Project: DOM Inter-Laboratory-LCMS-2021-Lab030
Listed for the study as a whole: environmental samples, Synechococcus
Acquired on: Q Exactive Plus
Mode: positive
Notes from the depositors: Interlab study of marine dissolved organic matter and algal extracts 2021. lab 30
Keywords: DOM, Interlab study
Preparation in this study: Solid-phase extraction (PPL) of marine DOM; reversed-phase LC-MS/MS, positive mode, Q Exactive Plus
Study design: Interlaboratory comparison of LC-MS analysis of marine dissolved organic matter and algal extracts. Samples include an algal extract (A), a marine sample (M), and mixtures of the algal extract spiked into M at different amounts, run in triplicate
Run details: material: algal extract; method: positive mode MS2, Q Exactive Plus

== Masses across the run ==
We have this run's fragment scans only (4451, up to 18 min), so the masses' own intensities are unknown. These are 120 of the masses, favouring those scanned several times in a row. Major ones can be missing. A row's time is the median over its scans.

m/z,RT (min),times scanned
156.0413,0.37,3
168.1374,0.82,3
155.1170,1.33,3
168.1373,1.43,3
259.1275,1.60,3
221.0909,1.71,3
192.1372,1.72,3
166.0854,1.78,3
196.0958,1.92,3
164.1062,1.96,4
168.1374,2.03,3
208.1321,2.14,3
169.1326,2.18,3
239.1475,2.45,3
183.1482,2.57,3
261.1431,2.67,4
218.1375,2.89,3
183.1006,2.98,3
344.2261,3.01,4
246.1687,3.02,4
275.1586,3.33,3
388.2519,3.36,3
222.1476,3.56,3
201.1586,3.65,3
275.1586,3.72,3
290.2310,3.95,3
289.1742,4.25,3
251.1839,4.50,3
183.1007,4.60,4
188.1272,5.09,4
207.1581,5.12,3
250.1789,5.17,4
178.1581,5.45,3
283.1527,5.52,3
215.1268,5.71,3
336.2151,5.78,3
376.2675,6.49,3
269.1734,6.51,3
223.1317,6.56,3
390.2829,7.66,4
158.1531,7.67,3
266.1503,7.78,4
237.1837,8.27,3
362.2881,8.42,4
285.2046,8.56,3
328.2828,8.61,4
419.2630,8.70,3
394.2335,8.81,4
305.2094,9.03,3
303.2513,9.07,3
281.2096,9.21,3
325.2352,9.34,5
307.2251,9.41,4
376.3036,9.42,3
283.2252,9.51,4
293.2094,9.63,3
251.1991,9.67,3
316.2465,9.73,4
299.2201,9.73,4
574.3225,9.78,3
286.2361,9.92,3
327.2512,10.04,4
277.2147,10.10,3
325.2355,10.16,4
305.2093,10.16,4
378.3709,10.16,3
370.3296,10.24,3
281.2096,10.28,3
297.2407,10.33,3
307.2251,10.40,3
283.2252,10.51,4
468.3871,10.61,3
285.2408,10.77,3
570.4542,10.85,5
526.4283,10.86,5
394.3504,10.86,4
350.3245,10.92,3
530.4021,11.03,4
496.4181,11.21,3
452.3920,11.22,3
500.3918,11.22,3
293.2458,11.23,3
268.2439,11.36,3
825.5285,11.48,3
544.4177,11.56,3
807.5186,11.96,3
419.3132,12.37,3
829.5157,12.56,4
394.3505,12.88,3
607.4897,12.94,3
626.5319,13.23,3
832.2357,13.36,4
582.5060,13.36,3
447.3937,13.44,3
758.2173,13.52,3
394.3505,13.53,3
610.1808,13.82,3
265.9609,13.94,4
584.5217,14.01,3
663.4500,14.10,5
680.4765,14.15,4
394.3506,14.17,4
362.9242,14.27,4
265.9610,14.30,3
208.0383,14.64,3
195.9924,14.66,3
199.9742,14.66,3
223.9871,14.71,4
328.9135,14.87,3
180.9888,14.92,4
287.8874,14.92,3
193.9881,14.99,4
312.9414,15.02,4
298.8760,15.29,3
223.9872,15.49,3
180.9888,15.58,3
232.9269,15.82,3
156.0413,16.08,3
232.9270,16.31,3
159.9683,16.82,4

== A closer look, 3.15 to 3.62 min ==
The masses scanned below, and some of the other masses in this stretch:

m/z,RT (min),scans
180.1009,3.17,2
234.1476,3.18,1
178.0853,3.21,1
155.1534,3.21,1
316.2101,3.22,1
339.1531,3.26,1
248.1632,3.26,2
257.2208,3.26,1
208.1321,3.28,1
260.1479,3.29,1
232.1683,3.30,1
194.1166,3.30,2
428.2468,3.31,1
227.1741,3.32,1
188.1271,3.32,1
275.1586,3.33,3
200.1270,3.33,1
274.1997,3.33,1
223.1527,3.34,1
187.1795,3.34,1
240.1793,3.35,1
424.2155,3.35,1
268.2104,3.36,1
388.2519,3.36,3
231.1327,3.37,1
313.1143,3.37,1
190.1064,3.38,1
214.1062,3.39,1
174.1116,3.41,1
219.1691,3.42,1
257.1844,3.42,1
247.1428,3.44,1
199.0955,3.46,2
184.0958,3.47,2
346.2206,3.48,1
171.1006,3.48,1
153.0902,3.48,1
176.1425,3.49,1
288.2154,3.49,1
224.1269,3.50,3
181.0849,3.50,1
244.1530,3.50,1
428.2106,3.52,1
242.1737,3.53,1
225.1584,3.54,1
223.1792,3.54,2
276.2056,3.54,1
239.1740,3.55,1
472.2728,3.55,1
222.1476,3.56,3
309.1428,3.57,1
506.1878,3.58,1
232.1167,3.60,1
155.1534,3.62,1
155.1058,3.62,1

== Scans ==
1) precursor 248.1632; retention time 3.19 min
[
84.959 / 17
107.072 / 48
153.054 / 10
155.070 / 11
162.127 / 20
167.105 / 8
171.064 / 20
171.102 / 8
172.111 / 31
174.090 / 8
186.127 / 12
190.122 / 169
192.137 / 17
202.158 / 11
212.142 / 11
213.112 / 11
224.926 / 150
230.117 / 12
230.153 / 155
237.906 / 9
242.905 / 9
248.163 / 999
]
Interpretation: Likely formula C15H21NO2 ([M+H]+, ion C15H22NO2+). (p = 0.84).
Annotated peaks:
248.163 precursor
230.153 C15H20NO+ (loss of H2O)
212.142 C15H18N+ (loss of 2 H2O)
202.158 C14H20N+ (loss of CH2O2)
192.137 C12H18NO+ (loss of C3H4O)
190.122 C12H16NO+ (loss of C3H6O)
186.127 C13H16N+ (loss of C2H6O2)
174.090 C11H12NO+ (loss of C4H10O)
172.111 C12H14N+ (loss of C3H8O2)
167.105 C10H15O2+ (loss of C5H7N)
162.127 C11H16N+ (loss of C4H6O2)
107.072 C7H9N+•

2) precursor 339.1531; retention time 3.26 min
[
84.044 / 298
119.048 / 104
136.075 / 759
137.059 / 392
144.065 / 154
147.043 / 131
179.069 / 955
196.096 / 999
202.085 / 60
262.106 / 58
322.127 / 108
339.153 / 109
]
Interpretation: [M+H]+ of C16H22N2O6, probably COC(=O)C(N)CCC(=O)NC(Cc1ccc(O)cc1)C(=O)OC. (p = 0.73). Class: Carboxylic acids and derivatives.
Annotated peaks:
339.153 precursor
322.127 C16H20NO6+ (loss of NH3)
262.106 C14H16NO4+ (loss of C2H7NO2)
202.085 C12H12NO2+
196.096 C10H14NO3+ (*NC(Cc1ccc(O)cc1)C(=O)OC)
179.069 C10H11O3+ (*C(Cc1ccc(O)cc1)C(=O)OC)
147.043 C9H7O2+
144.065 C6H10NO3+ (*C(=O)CCC(N)C(=O)OC)
137.059 C8H9O2+
136.075 C8H10NO+ tyrosine immonium
119.048 C8H7O+
84.044 C4H6NO+
Structure candidates for C16H22N2O6 [M+H]+, most likely first:
COC(=O)C(N)CCC(=O)NC(Cc1ccc(O)cc1)C(=O)OC 0.73
something else 0.27

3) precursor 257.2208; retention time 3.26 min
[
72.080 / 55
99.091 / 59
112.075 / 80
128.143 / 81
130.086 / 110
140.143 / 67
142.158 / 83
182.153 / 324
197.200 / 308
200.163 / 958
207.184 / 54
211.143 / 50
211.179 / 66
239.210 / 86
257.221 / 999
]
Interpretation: Ion formula probably C14H29N2O2+. (p = 0.89).
Annotated peaks:
257.221 precursor
239.210 C14H27N2O+ (loss of H2O)
211.179 C12H23N2O+ (loss of C2H6O)
207.184 C13H23N2+
200.163 C11H22NO2+ (loss of C3H7N)
197.200 C12H25N2+ (loss of C2H4O2)
182.153 C11H20NO+ (loss of C3H9NO)
142.158 C9H20N+
140.143 C9H18N+
130.086 C6H12NO2+
128.143 C8H18N+
112.075 C6H10NO+
99.091 C5H11N2+
72.080 C4H10N+

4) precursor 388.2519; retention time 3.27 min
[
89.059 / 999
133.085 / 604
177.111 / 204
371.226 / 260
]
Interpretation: Best structure, with high confidence: Octaethylene glycol, OCCOCCOCCOCCOCCOCCOCCOCCO (C16H34O9, [M+NH4]+). (p = 0.91). Class: Organooxygen compounds.
Annotated peaks:
371.226 C16H35O9+ (loss of NH3)
177.111 C8H17O4+ (*CCOCCOCCOCCO)
133.085 C6H13O3+ (*CCOCCOCCO)
89.059 C4H9O2+ (*CCOCCO)
Structure candidates for C16H34O9 [M+NH4]+, most likely first:
Octaethylene glycol, OCCOCCOCCOCCOCCOCCOCCOCCO 0.91
something else 0.09

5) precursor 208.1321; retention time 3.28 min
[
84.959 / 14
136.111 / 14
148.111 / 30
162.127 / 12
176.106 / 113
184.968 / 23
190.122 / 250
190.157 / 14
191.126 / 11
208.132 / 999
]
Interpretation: Composition C12H18NO2+; not identified further. (p = 0.99).
Annotated peaks:
208.132 precursor
190.122 C12H16NO+ (loss of H2O)
176.106 C11H14NO+ (loss of CH4O)
162.127 C11H16N+ (loss of CH2O2)
148.111 C10H14N+ (loss of C2H4O2)
136.111 C9H14N+ (loss of C3H4O2)

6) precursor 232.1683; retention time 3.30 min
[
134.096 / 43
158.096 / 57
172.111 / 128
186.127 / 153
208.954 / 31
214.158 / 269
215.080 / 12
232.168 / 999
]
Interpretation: Likely formula C15H21NO ([M+H]+, ion C15H22NO+). (p = 0.92).
Annotated peaks:
232.168 precursor
214.158 C15H20N+ (loss of H2O)
186.127 C13H16N+ (loss of C2H6O)
172.111 C12H14N+ (loss of C3H8O)
158.096 C11H12N+ (loss of C4H10O)
134.096 C9H12N+ (loss of C6H10O)

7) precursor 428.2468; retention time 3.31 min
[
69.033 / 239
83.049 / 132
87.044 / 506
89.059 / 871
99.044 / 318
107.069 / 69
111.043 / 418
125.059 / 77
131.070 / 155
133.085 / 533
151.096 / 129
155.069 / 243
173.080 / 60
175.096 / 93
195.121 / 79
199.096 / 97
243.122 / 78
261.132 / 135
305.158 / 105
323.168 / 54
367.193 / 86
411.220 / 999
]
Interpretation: Likely formula C18H34O10 ([M+NH4]+, ion C18H38NO10+). (p = 0.98).
Annotated peaks:
411.220 C18H35O10+ (loss of NH3)
367.193 C16H31O9+ (loss of C2H7NO)
323.168 C14H27O8+
199.096 C10H15O4+
195.121 C8H19O5+
175.096 C8H15O4+
173.080 C8H13O4+
155.069 C8H11O3+
151.096 C6H15O4+
133.085 C6H13O3+
131.070 C6H11O3+
125.059 C7H9O2+
111.043 C6H7O2+
107.069 C4H11O3+
99.044 C5H7O2+
89.059 C4H9O2+
87.044 C4H7O2+
83.049 C5H7O+
69.033 C4H5O+

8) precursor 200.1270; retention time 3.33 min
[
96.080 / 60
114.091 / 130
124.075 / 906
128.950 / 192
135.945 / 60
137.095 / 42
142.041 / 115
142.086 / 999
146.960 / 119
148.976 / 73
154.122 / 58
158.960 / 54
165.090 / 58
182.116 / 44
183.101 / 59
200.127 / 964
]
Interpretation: Composition C10H18NO3+; not identified further. (p = 0.99).
Annotated peaks:
200.127 precursor
183.101 C10H15O3+ (loss of NH3)
182.116 C10H16NO2+ (loss of H2O)
165.090 C10H13O2+ (loss of H2O + NH3)
154.122 C9H16NO+ (loss of CH2O2)
142.086 C7H12NO2+ (loss of C3H6O)
137.095 C9H13O+ (loss of CH5NO2)
124.075 C7H10NO+ (loss of C3H8O2)
114.091 C6H12NO+ (loss of C4H6O2)
96.080 C6H10N+

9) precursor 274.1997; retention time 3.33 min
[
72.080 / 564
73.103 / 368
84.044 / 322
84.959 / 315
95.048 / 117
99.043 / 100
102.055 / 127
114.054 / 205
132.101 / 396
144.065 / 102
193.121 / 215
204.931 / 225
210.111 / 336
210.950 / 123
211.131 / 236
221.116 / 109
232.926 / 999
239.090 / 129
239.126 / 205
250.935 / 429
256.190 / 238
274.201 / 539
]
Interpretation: Ion formula probably C14H28NO4+. This spectrum alone may not be enough to confirm it.

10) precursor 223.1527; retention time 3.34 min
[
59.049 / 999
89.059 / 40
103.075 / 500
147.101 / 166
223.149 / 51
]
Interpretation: Composition C10H23O5+; not identified further. (p = 1.00). Class: Organooxygen compounds.
Annotated peaks:
147.101 C7H15O3+ (loss of C3H8O2)
103.075 C5H11O2+
89.059 C4H9O2+
59.049 C3H7O+

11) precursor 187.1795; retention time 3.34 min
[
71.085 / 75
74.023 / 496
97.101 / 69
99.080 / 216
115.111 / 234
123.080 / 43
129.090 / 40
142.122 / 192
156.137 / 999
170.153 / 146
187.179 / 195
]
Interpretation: Likely formula C10H22N2O ([M+H]+, ion C10H23N2O+). (p = 0.95).
Annotated peaks:
187.179 precursor
170.153 C10H20NO+ (loss of NH3)
156.137 C9H18NO+ (loss of CH5N)
142.122 C8H16NO+ (loss of C2H7N)
115.111 C7H15O+ (loss of C3H8N2)
99.080 C6H11O+ (loss of C4H12N2)
97.101 C7H13+ (loss of C3H10N2O)
71.085 C5H11+

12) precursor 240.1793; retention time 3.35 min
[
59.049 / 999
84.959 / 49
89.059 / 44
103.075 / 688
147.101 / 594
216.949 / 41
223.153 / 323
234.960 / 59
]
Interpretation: Best structure, with high confidence: Tetraglyme, COCCOCCOCCOCCOC (C10H22O5, [M+NH4]+). (p = 0.98). Class: Organooxygen compounds.
Annotated peaks:
223.153 C10H23O5+ (loss of NH3)
147.101 C7H15O3+ (*CCOCCOCCOC)
103.075 C5H11O2+ (*CCOCCOC)
89.059 C4H9O2+ (*COCCOC)
59.049 C3H7O+
Structure candidates for C10H22O5 [M+NH4]+, most likely first:
Tetraglyme, COCCOCCOCCOCCOC 0.98
something else 0.02

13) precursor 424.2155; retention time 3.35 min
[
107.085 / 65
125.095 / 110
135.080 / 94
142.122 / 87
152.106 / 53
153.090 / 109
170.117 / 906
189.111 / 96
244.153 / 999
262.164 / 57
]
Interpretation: Composition C18H34NO10+; not identified further. (p = 0.98). Class: Fatty Acyls.
Annotated peaks:
262.164 C12H24NO5+
244.153 C12H22NO4+
189.111 C9H17O4+
170.117 C9H16NO2+
153.090 C9H13O2+
152.106 C9H14NO+
142.122 C8H16NO+
135.080 C9H11O+
125.095 C8H13O+
107.085 C8H11+

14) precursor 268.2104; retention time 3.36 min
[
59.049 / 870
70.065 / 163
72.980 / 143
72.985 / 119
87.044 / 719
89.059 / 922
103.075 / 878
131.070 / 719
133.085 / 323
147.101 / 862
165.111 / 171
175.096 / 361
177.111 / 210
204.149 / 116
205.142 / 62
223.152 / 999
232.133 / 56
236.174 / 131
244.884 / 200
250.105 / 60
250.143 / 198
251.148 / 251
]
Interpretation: Likely formula C12H26O5 ([M+NH4]+, ion C12H30NO5+). (p = 0.79). Class: Organooxygen compounds.
Annotated peaks:
223.152 C10H23O5+ (loss of C2H7N)
205.142 C10H21O4+
165.111 C7H17O4+
147.101 C7H15O3+
133.085 C6H13O3+
131.070 C6H11O3+
103.075 C5H11O2+
89.059 C4H9O2+
87.044 C4H7O2+
59.049 C3H7O+

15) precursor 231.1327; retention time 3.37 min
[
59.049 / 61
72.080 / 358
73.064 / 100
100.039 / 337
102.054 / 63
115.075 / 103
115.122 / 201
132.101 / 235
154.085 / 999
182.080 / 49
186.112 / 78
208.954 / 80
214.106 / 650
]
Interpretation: Likely formula C10H18N2O4 ([M+H]+, ion C10H19N2O4+). (p = 0.84).
Annotated peaks:
214.106 C10H16NO4+ (loss of NH3)
186.112 C9H16NO3+ (loss of CH3NO)
182.080 C9H12NO3+
154.085 C8H12NO2+ (loss of C2H7NO2)
132.101 C6H14NO2+ (loss of C4H5NO2)
115.122 C6H15N2+
115.075 C6H11O2+
102.054 C4H8NO2+
100.039 C4H6NO2+
73.064 C4H9O+
72.080 C4H10N+
59.049 C3H7O+

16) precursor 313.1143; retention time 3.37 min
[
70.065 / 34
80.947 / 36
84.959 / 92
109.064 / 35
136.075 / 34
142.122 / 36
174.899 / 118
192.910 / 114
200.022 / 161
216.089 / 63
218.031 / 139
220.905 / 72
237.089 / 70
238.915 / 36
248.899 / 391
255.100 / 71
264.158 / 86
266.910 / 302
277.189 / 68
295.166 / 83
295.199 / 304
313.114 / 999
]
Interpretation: Ion formula probably C12H22KN2O5+. Another ion of the same compound would help confirm this.

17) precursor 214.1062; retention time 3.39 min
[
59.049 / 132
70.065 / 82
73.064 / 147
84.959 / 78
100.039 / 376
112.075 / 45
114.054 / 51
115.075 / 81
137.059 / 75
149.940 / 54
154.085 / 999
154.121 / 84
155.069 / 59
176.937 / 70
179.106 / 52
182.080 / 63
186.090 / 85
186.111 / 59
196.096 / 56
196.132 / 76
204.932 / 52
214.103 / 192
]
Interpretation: Appears at about the same time as scan 15, and together they fit one molecule, C10H18N2O4, as [M+H]+ there and [M+H-NH3]+ here. So this ion is probably C10H16NO4+.
Annotated peaks:
196.096 C10H14NO3+ (loss of H2O)
186.111 C9H16NO3+ (loss of CO)
182.080 C9H12NO3+ (loss of CH4O)
155.069 C8H11O3+ (loss of C2H5NO)
154.085 C8H12NO2+ (loss of C2H4O2)
137.059 C8H9O2+ (loss of C2H7NO2)
115.075 C6H11O2+ (loss of C4H5NO2)
114.054 C5H8NO2+
112.075 C6H10NO+
100.039 C4H6NO2+
73.064 C4H9O+
70.065 C4H8N+
59.049 C3H7O+

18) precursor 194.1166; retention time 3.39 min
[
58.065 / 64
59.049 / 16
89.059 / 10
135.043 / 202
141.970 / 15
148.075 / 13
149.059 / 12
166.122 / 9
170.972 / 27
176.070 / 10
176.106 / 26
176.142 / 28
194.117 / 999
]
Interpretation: Tentatively (4-carboxyphenyl)methyl-trimethylazanium, C[N+](C)(C)Cc1ccc(C(=O)O)cc1 or a related isomer (C11H16NO2, [M]+). (p = 0.51).
Annotated peaks:
194.117 precursor
176.106 C11H14NO+ (loss of H2O)
166.122 C10H16NO+ (loss of CO)
149.059 C9H9O2+ (loss of C2H7N)
148.075 C9H10NO+ (loss of C2H6O)
135.043 C8H7O2+ (loss of C3H9N)
59.049 C3H7O+
58.065 C3H8N+
Structure candidates for C11H16NO2 [M]+, most likely first:
(4-carboxyphenyl)methyl-trimethylazanium, C[N+](C)(C)Cc1ccc(C(=O)O)cc1 0.32
(3-carboxyphenyl)methyl-trimethylazanium, C[N+](C)(C)Cc1cccc(C(=O)O)c1 0.06
something else 0.62

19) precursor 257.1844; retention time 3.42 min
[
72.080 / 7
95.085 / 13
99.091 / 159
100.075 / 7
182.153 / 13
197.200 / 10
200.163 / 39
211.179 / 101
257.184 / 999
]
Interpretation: Composition C13H25N2O3+; not identified further. (p = 0.97). Class: Carboxylic acids and derivatives.
Annotated peaks:
257.184 precursor
211.179 C12H23N2O+ (loss of CH2O2)
200.163 C11H22NO2+ (loss of C2H3NO)
182.153 C11H20NO+ (loss of C2H5NO2)
100.075 C5H10NO+
99.091 C5H11N2+
95.085 C7H11+
72.080 C4H10N+

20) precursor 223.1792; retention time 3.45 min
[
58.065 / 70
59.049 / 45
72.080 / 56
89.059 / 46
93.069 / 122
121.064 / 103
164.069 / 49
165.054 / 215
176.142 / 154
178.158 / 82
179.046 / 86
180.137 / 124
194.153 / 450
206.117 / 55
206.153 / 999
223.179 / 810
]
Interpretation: Likely formula C13H22N2O ([M+H]+, ion C13H23N2O+). (p = 0.82).
Annotated peaks:
223.179 precursor
206.153 C13H20NO+ (loss of NH3)
194.153 C12H20NO+ (loss of CH3N)
180.137 C11H18NO+ (loss of C2H5N)
178.158 C12H20N+ (loss of CH3NO)
176.142 C12H18N+ (loss of CH5NO)
121.064 C8H9O+
93.069 C7H9+
72.080 C4H10N+
59.049 C3H7O+
58.065 C3H8N+

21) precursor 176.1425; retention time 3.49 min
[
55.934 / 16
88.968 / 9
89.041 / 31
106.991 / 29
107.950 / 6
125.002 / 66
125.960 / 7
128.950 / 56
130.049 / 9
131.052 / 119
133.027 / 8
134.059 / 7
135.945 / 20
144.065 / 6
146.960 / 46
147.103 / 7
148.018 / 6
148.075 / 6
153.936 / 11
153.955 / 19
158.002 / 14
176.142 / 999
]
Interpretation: Ion formula probably C12H18N+. May be an in-source fragment.

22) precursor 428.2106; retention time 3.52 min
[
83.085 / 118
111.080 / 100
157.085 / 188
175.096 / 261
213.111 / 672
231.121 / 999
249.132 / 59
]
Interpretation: Likely formula C17H30O11 ([M+NH4]+, ion C17H34NO11+). (p = 0.99). Class: Saccharolipids.
Annotated peaks:
249.132 C11H21O6+
231.121 C11H19O5+
213.111 C11H17O4+
175.096 C8H15O4+
157.085 C8H13O3+
111.080 C7H11O+
83.085 C6H11+

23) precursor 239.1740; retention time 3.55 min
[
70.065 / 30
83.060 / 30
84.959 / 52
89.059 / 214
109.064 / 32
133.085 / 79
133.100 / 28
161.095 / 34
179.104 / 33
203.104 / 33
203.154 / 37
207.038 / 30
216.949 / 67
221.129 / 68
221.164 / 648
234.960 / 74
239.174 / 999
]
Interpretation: Composition C13H23N2O2+; not identified further. (p = 0.98).
Annotated peaks:
239.174 precursor
221.164 C13H21N2O+ (loss of H2O)
203.154 C13H19N2+ (loss of 2 H2O)
161.095 C11H13O+
133.100 C10H13+
109.064 C7H9O+
83.060 C4H7N2+
70.065 C4H8N+

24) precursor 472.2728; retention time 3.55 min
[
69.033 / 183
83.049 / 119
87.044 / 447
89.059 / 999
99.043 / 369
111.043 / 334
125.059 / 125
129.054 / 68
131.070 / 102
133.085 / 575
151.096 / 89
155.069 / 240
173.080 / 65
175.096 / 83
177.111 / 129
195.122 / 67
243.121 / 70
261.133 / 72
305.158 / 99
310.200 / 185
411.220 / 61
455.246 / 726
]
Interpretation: Likely formula C20H38O11 ([M+NH4]+, ion C20H42NO11+). (p = 0.95).
Annotated peaks:
455.246 C20H39O11+ (loss of NH3)
411.220 C18H35O10+ (loss of C2H7NO)
310.200 C17H28NO4+
243.121 C12H19O5+
195.122 C8H19O5+
177.111 C8H17O4+
175.096 C8H15O4+
173.080 C8H13O4+
155.069 C8H11O3+
151.096 C6H15O4+
133.085 C6H13O3+
131.070 C6H11O3+
129.054 C6H9O3+
125.059 C7H9O2+
111.043 C6H7O2+
99.043 C5H7O2+
89.059 C4H9O2+
87.044 C4H7O2+
83.049 C5H7O+
69.033 C4H5O+
Structure candidates for C20H38O11 [M+NH4]+, most likely first:
OCCOCCOCCOCCOC1COC2C(OCCOCCOCCO)COC12 (in silico) 0.12
OCCOCCOCCOCCOC=COC=COCCOCCOCCOCCO (in silico) 0.03
something else 0.85

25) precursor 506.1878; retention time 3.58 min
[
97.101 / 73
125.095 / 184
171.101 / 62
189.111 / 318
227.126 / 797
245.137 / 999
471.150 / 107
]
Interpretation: A weak lead: SQMG 9:1;O2, C18H32O13S, [M+NH4]+. (p = 0.57).
Annotated peaks:
471.150 C18H31O12S+ (loss of H2O + NH3)
245.137 C12H21O5+
227.126 C12H19O4+
189.111 C9H17O4+
171.101 C9H15O3+
125.095 C8H13O+
97.101 C7H13+

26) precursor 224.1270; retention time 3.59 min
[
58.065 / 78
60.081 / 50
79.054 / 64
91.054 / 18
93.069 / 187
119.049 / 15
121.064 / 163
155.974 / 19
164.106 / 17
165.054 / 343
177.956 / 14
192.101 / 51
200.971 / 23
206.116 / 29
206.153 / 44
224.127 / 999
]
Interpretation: Composition C12H18NO3+; not identified further. (p = 1.00).
Annotated peaks:
224.127 precursor
206.116 C12H16NO2+ (loss of H2O)
192.101 C11H14NO2+ (loss of CH4O)
165.054 C9H9O3+ (loss of C3H9N)
164.106 C10H14NO+ (loss of C2H4O2)
121.064 C8H9O+
119.049 C8H7O+
93.069 C7H9+
91.054 C7H7+
79.054 C6H7+
60.081 C3H10N+
58.065 C3H8N+

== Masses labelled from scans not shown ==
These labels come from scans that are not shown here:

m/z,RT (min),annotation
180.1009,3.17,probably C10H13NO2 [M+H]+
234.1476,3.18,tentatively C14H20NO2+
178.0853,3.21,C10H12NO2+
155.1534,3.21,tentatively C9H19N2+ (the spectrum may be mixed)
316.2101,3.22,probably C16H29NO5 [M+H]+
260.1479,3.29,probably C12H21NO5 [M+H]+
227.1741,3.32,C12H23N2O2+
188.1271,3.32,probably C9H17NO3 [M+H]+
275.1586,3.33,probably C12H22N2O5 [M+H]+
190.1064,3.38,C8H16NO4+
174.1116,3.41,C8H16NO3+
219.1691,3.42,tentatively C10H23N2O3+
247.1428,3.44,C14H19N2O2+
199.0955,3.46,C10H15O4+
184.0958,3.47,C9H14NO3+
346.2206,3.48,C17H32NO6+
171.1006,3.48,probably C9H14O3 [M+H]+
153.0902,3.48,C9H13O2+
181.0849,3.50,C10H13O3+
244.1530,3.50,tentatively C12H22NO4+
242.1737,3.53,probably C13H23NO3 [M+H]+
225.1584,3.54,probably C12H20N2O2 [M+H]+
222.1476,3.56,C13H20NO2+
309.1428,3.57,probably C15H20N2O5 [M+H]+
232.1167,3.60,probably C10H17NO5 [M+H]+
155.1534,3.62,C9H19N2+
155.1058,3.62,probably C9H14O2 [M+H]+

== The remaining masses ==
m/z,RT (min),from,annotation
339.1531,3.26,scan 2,"likely COC(=O)C(N)CCC(=O)NC(Cc1ccc(O)cc1)C(=O)OC, C16H22N2O6 [M+H]+"
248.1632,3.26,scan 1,probably C15H21NO2 [M+H]+
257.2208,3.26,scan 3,tentatively C14H29N2O2+
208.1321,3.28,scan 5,C12H18NO2+
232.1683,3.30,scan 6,probably C15H21NO [M+H]+
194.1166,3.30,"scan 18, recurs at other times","tentatively (4-carboxyphenyl)methyl-trimethylazanium or an isomer, C11H16NO2 [M]+, usually a lab contaminant (perhaps background, or a peak's tail)"
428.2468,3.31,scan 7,probably C18H34O10 [M+NH4]+
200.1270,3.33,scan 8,C10H18NO3+
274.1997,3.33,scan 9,tentatively C14H28NO4+
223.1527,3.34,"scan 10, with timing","probably [M+H]+ of the molecule that gives 240.1793 (Tetraglyme), usually a lab contaminant"
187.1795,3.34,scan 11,probably C10H22N2O [M+H]+
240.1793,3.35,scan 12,"Tetraglyme, C10H22O5 [M+NH4]+, usually a lab contaminant"
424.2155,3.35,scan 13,C18H34NO10+
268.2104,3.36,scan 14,probably C12H26O5 [M+NH4]+
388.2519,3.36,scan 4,"Octaethylene glycol, C16H34O9 [M+NH4]+, usually a lab contaminant"
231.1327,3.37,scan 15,probably C10H18N2O4 [M+H]+
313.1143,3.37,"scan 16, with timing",probably [M+K]+ of the molecule that gives 275.1586 (C12H22N2O5)
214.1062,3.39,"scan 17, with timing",probably [M+H-NH3]+ of the molecule that gives 231.1327 (C10H18N2O4)
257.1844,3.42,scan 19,C13H25N2O3+
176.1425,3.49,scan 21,tentatively C12H18N+
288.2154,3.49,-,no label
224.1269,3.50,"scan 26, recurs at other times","C12H18NO3+ (perhaps background, or a peak's tail)"
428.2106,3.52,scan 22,probably C17H30O11 [M+NH4]+
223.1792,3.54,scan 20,probably C13H22N2O [M+H]+
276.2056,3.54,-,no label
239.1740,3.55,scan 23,C13H23N2O2+
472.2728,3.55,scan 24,probably C20H38O11 [M+NH4]+
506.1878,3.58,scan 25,"tentatively SQMG 9:1;O2, C18H32O13S [M+NH4]+"

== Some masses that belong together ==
- At 3.33 min, 2 masses probably come from one molecule, C12H22N2O5: 275.1586 [M+H]+ and 313.1143 [M+K]+.
- At 3.35 min, 2 masses probably come from one molecule, Tetraglyme (C10H22O5), usually a lab contaminant: 240.1793 [M+NH4]+ and 223.1527 [M+H]+.
- At 3.37 min, 2 masses probably come from one molecule, C10H18N2O4: 231.1327 [M+H]+ and 214.1062 [M+H-NH3]+.